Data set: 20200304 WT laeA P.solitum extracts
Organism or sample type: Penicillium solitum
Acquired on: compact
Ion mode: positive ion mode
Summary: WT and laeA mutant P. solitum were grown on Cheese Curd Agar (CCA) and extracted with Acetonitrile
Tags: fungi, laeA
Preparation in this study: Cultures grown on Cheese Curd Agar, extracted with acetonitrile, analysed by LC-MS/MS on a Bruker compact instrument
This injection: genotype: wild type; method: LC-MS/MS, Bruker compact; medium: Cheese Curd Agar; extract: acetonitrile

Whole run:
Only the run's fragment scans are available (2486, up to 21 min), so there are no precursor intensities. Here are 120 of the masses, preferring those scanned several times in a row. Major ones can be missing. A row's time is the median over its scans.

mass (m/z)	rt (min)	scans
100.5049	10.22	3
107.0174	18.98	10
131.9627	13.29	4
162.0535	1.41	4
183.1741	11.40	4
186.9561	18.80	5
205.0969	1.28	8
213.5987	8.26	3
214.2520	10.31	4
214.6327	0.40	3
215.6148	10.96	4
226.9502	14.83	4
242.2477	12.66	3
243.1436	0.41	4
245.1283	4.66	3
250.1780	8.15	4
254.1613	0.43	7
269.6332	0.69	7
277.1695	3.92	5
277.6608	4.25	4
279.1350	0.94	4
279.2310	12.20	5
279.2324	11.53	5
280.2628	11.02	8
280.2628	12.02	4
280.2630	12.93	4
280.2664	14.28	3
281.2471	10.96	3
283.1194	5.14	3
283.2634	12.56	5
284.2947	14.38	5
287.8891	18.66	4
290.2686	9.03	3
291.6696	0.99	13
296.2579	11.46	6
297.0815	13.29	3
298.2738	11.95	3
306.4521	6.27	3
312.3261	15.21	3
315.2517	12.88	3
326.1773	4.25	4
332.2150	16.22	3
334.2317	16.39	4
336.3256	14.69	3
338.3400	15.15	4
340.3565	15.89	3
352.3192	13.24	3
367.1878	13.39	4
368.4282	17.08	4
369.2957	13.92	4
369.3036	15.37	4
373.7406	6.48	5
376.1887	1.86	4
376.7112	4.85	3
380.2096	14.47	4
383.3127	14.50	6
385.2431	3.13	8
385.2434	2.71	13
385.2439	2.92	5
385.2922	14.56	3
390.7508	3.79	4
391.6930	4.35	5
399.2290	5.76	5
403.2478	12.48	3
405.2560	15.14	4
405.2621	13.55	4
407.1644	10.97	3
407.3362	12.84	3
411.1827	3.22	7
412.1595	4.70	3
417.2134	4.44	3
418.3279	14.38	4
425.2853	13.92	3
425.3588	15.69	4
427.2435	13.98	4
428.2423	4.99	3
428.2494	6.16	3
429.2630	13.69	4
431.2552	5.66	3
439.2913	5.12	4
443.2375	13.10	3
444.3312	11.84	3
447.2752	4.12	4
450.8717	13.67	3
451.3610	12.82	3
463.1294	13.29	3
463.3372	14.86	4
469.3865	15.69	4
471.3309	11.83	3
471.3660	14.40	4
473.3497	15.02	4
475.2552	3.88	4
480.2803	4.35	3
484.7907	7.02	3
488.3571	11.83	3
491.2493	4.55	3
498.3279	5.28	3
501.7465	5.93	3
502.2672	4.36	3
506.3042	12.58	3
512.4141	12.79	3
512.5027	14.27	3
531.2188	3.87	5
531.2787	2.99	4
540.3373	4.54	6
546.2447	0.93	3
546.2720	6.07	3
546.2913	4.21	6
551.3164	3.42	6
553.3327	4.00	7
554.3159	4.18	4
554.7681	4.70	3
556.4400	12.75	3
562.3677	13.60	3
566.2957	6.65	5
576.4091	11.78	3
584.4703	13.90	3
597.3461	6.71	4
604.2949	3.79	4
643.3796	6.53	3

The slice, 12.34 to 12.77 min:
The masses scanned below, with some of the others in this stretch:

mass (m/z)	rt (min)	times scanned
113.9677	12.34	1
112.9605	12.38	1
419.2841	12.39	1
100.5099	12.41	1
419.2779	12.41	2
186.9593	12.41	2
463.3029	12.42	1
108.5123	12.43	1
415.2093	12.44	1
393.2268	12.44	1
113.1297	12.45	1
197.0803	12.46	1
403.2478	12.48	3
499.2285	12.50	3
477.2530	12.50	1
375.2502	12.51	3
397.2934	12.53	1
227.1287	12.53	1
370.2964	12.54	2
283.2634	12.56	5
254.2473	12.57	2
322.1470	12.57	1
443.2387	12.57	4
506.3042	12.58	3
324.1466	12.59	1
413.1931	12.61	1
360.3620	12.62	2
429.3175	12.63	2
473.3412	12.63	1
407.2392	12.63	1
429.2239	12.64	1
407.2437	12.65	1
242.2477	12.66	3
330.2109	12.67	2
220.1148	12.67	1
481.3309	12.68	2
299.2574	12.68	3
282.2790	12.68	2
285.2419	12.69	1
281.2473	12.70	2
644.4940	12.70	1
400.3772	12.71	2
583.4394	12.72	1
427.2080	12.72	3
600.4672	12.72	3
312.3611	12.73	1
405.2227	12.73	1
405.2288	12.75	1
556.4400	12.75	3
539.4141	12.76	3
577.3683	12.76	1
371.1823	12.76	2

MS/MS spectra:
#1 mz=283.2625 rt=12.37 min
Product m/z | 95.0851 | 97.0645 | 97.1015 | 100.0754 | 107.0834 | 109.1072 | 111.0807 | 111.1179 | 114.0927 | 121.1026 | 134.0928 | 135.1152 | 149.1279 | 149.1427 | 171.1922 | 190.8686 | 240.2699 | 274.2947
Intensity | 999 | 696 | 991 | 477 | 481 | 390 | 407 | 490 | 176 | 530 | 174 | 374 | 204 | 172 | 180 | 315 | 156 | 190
Likely the lipid FA 18:1 (C18H34O2, [M+H]+). Much of the strong signal is not assigned to this ion.

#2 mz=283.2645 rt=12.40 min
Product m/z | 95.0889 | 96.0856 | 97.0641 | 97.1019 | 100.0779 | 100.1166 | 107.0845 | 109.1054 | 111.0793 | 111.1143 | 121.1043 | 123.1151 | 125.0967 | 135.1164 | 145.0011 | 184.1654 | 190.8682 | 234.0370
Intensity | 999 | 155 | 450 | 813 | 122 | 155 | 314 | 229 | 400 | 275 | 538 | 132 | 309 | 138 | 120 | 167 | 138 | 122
Ion formula probably C18H35O2+. Much of the strong signal is not assigned to this ion.

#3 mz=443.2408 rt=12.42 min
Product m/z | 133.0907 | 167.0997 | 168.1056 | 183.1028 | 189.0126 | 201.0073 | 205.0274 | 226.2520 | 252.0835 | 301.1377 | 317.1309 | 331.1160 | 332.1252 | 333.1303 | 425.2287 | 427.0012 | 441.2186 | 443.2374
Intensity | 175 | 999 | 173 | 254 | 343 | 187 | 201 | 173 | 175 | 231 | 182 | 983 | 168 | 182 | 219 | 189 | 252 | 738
Ion formula probably C25H34F2NaO3+. This scan alone may not settle the call. Much of the strong signal is not assigned to this ion.

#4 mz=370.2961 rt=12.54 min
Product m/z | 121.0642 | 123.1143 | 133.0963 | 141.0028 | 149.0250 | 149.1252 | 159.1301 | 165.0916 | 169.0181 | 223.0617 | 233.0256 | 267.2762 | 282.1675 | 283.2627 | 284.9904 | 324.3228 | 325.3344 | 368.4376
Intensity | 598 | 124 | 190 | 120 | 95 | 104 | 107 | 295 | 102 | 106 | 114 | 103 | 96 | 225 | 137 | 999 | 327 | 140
Ion formula probably C21H40NO4+. This scan alone may not settle the call. Much of the strong signal is not assigned to this ion.

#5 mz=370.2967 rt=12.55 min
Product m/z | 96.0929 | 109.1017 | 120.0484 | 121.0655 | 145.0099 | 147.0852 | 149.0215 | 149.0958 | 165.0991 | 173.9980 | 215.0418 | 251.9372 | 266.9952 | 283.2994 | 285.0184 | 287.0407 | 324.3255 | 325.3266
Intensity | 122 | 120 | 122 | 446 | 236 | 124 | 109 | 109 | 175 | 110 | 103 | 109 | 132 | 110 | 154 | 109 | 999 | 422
Ion formula probably C21H40NO4+. This scan alone may not settle the call. Much of the strong signal is not assigned to this ion.

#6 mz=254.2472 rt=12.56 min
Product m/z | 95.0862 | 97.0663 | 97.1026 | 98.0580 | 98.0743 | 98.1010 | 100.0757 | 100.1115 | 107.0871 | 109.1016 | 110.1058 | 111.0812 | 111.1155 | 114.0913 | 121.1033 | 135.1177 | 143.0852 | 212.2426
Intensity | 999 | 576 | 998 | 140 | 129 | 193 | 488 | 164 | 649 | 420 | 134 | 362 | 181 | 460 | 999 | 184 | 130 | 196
Ion formula C16H32NO+; adduct and structure open. Confidence 1.00.
Fragment ions: 135.1177 C10H15+; 114.0913 C6H12NO+; 111.1155 C8H15+; 111.0812 C7H11O+; 109.1016 C8H13+; 107.0871 C8H11+; 100.1115 C6H14N+; 100.0757 C5H10NO+; 97.1026 C7H13+; 97.0663 C6H9O+; 95.0862 C7H11+

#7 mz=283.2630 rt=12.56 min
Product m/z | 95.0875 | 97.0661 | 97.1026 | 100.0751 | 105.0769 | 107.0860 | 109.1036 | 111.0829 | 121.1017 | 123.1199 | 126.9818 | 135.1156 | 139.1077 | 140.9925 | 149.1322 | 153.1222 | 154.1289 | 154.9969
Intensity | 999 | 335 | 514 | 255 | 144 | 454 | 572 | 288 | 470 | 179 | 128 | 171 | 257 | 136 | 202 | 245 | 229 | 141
Ion formula C18H35O2+; adduct and structure open. Much of the strong signal is not assigned to this ion.

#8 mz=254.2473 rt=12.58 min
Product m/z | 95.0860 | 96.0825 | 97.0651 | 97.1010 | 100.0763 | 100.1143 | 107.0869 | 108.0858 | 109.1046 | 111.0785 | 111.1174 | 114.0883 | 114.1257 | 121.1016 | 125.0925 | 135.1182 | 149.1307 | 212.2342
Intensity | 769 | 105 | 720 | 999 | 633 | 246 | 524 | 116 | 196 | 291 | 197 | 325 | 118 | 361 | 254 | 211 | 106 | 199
Ion formula C16H32NO+; adduct and structure open. Confidence 1.00.
Fragment ions: 135.1182 C10H15+; 121.1016 C9H13+; 111.1174 C8H15+; 107.0869 C8H11+; 100.0763 C5H10NO+; 97.1010 C7H13+; 97.0651 C6H9O+; 96.0825 C6H10N+; 95.0860 C7H11+

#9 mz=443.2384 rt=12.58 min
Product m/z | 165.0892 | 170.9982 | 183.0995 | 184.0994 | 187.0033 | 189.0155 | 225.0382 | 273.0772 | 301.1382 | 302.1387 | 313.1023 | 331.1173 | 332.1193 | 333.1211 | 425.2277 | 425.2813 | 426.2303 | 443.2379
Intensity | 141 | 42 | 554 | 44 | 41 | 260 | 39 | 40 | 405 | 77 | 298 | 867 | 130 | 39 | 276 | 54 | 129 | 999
Ion formula probably C25H34F2NaO3+. This scan alone may not settle the call. Confidence 0.68.
Fragment ions: 443.2379 C25H34F2NaO3+ precursor; 425.2277 C25H32F2NaO2+; 313.1023 C17H16F2NaO2+; 225.0382 C11H7F2O3+

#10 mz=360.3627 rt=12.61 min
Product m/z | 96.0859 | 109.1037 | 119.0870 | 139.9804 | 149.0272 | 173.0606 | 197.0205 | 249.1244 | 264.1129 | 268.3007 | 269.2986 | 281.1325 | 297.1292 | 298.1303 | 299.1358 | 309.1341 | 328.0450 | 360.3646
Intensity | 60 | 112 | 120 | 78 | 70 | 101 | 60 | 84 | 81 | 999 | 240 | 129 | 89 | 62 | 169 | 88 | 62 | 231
[M]+ of C25H46N; a weak lead is Cetalkonium, CCCCCCCCCCCCCCCC[N+](C)(C)Cc1ccccc1 or something close to it. Confidence 0.57. Likely class: Benzene and substituted derivatives.
Fragment ions: 360.3646 C25H46N+ precursor; 268.3007 C18H38N+; 119.0870 C9H11+

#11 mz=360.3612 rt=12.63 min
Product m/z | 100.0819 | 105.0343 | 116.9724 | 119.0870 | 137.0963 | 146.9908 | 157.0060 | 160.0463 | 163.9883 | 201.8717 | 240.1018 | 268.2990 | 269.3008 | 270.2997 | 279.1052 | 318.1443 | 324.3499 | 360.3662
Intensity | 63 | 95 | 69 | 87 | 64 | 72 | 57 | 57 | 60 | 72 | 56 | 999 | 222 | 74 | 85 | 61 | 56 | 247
[M]+ of C25H46N; a weak lead is Cetalkonium, CCCCCCCCCCCCCCCC[N+](C)(C)Cc1ccccc1 or something close to it. Confidence 0.56.
Fragment ions: 360.3662 C25H46N+ precursor; 268.2990 C18H38N+; 119.0870 C9H11+

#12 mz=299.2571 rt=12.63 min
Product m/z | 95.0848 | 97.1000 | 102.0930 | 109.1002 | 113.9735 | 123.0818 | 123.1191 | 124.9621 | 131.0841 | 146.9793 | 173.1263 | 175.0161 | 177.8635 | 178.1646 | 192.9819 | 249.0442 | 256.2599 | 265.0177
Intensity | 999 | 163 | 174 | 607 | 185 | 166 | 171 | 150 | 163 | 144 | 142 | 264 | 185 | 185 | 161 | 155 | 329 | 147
Ion formula probably C18H35O3+. Much of the strong signal is not assigned to this ion.

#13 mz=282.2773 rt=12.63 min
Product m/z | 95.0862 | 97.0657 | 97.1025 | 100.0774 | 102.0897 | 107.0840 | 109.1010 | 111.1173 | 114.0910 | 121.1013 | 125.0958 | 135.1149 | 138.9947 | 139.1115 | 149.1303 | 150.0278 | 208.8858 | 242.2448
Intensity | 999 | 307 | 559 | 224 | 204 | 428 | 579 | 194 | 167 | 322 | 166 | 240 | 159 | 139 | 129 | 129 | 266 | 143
Ion formula probably C18H36NO+. This scan alone may not settle the call. Confidence 0.64.
Fragment ions: 139.1115 C9H15O+; 125.0958 C8H13O+; 121.1013 C9H13+; 114.0910 C6H12NO+; 111.1173 C8H15+; 109.1010 C8H13+; 107.0840 C8H11+; 102.0897 C5H12NO+; 100.0774 C5H10NO+; 97.1025 C7H13+; 97.0657 C6H9O+; 95.0862 C7H11+

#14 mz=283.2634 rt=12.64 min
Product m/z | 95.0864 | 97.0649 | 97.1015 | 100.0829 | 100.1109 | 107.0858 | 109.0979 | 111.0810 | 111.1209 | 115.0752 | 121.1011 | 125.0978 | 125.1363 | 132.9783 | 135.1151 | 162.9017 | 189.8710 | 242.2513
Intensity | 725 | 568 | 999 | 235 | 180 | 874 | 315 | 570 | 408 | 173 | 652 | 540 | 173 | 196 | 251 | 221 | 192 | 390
Ion formula C18H35O2+; adduct and structure open. Much of the strong signal is not assigned to this ion.

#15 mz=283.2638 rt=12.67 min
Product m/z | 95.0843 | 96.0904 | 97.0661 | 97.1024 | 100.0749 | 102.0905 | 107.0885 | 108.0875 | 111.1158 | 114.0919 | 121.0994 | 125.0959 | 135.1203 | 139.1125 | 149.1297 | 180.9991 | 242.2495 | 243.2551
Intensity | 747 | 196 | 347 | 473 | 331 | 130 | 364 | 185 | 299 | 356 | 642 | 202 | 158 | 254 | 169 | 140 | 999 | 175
Ion formula probably C18H35O2+. Much of the strong signal is not assigned to this ion.

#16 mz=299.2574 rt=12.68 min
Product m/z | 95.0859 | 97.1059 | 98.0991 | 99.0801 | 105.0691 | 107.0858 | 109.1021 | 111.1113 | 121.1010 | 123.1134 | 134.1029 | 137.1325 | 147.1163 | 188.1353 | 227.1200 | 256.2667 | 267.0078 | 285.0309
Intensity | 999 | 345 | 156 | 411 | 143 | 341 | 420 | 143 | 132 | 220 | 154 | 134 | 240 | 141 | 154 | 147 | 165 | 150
Ion formula probably C18H35O3+. Much of the strong signal is not assigned to this ion.

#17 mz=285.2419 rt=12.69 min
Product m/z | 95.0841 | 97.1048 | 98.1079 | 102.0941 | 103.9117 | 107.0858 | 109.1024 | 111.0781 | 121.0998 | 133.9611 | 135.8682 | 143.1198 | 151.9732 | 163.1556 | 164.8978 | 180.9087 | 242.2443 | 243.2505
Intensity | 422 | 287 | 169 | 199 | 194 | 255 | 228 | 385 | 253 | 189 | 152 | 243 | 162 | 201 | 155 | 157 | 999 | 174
Ion formula probably C17H33O3+. Much of the strong signal is not assigned to this ion.

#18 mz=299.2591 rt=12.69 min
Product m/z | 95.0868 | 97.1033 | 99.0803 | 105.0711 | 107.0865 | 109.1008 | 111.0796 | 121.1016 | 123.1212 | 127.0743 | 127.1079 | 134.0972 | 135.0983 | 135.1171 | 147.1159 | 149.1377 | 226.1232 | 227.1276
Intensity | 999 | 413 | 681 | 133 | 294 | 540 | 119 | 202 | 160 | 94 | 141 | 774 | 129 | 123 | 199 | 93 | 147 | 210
Ion formula C18H35O3+; adduct and structure open. Confidence 0.92.
Fragment ions: 147.1159 C11H15+; 135.1171 C10H15+; 127.0743 C7H11O2+; 121.1016 C9H13+; 111.0796 C7H11O+; 109.1008 C8H13+; 107.0865 C8H11+; 105.0711 C8H9+; 99.0803 C6H11O+; 95.0868 C7H11+
Structure candidates for C18H34O3 [M+H]+, most likely first: 12-Oxooctadecanoic acid, CCCCCCC(=O)CCCCCCCCCCC(=O)O, p=0.06; 10-Oxooctadecanoic acid, CCCCCCCCC(=O)CCCCCCCCC(=O)O, p=0.04; none of these, p=0.90

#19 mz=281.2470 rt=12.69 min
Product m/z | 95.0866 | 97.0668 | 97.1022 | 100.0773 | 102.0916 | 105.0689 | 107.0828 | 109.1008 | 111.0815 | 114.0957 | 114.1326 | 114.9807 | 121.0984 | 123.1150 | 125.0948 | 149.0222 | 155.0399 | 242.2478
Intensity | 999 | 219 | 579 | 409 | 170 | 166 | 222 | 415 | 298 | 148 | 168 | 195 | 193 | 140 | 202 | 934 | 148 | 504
Ion formula probably C18H33O2+. Much of the strong signal is not assigned to this ion.

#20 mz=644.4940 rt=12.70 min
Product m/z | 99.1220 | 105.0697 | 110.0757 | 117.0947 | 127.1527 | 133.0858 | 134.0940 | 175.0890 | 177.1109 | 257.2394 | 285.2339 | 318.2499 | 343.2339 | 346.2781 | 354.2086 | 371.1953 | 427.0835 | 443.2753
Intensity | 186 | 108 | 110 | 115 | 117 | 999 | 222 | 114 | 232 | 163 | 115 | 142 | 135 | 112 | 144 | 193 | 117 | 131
Ion formula probably C32H70NO11+. Confidence 0.57.
Fragment ions: 346.2781 C22H36NO2+; 177.1109 C8H17O4+; 133.0858 C6H13O3+; 105.0697 C8H9+
Structure candidates for C32H66O11 [M+NH4]+, most likely first: CCCCCCCCCCCCOCCOCCOCCOCCOCCOCCOCCOCCOCCOCCO, p=0.38; none of these, p=0.62

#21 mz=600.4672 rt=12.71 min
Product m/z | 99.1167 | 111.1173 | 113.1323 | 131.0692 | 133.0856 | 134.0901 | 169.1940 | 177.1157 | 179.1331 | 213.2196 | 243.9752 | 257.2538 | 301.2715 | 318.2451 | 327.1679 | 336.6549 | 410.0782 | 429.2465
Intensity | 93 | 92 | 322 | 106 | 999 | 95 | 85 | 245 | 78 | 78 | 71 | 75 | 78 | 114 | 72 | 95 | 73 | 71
Ion formula C30H66NO10+; adduct and structure open. Confidence 1.00.
Fragment ions: 318.2451 C20H32NO2+; 301.2715 C18H37O3+; 213.2196 C14H29O+; 169.1940 C12H25+; 133.0856 C6H13O3+; 131.0692 C6H11O3+; 113.1323 C8H17+; 111.1173 C8H15+; 99.1167 C7H15+

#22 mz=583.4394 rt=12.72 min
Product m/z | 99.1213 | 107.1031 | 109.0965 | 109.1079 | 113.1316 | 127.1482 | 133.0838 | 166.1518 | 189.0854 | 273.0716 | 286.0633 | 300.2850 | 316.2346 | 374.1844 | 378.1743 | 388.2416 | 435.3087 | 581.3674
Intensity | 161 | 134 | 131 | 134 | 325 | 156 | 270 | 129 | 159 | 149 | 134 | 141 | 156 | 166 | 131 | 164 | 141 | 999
Ion formula probably C30H63O10+. Much of the strong signal is not assigned to this ion.

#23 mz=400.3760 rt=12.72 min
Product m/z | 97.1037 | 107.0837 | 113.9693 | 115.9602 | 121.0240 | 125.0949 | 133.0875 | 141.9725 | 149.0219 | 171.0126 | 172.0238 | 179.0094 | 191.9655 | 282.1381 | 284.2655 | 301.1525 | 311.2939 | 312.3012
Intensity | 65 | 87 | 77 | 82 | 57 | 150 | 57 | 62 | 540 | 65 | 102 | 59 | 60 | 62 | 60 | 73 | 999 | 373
Ion formula probably C24H50NO3+. This scan alone may not settle the call. Confidence 0.74.
Fragment ions: 311.2939 C20H39O2+; 125.0949 C8H13O+; 107.0837 C8H11+

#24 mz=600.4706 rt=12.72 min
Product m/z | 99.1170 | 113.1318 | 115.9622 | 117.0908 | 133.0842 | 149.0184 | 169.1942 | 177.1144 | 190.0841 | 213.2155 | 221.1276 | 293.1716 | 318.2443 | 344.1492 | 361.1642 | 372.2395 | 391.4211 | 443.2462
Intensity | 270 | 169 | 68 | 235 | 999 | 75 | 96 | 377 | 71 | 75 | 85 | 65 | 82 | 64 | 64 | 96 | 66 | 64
Ion formula C30H66NO10+; adduct and structure open. Confidence 1.00.
Fragment ions: 318.2443 C20H32NO2+; 293.1716 C17H25O4+; 169.1942 C12H25+; 133.0842 C6H13O3+; 117.0908 C6H13O2+; 113.1318 C8H17+; 99.1170 C7H15+

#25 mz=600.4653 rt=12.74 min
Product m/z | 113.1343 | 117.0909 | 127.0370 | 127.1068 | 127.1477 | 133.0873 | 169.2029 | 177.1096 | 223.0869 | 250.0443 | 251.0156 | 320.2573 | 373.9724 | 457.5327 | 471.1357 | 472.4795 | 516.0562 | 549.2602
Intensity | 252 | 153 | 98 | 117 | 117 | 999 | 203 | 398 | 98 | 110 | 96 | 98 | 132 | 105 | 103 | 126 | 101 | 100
[M+NH4]+ of C30H62O10; a weak lead is Polidocanol, CCCCCCCCCCCCOCCOCCOCCOCCOCCOCCOCCOCCOCCO or something close to it. Confidence 0.62.
Fragment ions: 320.2573 C20H34NO2+; 133.0873 C6H13O3+; 127.1477 C9H19+; 117.0909 C6H13O2+; 113.1343 C8H17+

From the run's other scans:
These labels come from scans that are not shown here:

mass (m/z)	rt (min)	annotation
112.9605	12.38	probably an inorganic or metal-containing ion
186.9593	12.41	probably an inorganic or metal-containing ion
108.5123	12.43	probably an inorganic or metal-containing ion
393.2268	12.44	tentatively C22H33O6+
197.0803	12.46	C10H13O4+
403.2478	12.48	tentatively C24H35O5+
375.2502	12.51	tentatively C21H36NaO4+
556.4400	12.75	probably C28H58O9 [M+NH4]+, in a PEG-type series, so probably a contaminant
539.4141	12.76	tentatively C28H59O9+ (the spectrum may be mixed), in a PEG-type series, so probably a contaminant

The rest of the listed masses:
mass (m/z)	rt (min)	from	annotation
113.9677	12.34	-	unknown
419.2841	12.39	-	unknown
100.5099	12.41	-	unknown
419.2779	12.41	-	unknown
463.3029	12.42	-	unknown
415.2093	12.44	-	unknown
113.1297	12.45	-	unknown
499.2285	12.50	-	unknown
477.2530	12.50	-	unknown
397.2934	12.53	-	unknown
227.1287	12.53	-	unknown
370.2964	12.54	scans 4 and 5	tentatively C21H40NO4+ (the spectrum may be mixed)
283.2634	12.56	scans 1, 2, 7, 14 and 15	likely FA 18:1, C18H34O2 [M+H]+ (the spectrum may be mixed)
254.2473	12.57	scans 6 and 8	C16H32NO+
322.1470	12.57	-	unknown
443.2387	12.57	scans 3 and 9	tentatively C25H34F2NaO3+ (the spectrum may be mixed)
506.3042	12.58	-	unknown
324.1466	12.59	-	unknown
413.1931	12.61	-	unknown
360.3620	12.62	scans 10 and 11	tentatively Cetalkonium or an isomer, C25H46N [M]+, usually a lab contaminant
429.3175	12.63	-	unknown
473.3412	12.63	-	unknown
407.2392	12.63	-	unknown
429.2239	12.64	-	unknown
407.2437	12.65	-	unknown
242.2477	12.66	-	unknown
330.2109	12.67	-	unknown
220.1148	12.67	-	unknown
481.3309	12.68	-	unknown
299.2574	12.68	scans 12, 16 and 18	tentatively C18H35O3+ (the spectrum may be mixed)
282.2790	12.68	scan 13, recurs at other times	tentatively C18H36NO+ (perhaps background, or a peak's tail)
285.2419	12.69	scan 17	tentatively C17H33O3+ (the spectrum may be mixed)
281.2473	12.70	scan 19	tentatively C18H33O2+ (the spectrum may be mixed)
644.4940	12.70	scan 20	tentatively C32H70NO11+, in a PEG-type series, so probably a contaminant
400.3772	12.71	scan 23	tentatively C24H50NO3+
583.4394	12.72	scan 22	tentatively C30H63O10+ (the spectrum may be mixed), in a PEG-type series, so probably a contaminant
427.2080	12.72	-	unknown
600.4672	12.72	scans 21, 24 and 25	tentatively Polidocanol or an isomer, C30H62O10 [M+NH4]+, usually a lab contaminant
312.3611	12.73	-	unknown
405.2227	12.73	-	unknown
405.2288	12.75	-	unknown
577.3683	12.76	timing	probably [M+K]+ of the molecule that gives 556.4400 (C28H58O9), in a PEG-type series, so probably a contaminant
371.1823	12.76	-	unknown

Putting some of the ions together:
- At 12.75 min, 2 masses probably come from one molecule, C28H58O9, in a PEG-type series, so probably a contaminant: 556.4400 [M+NH4]+ and 577.3683 [M+K]+.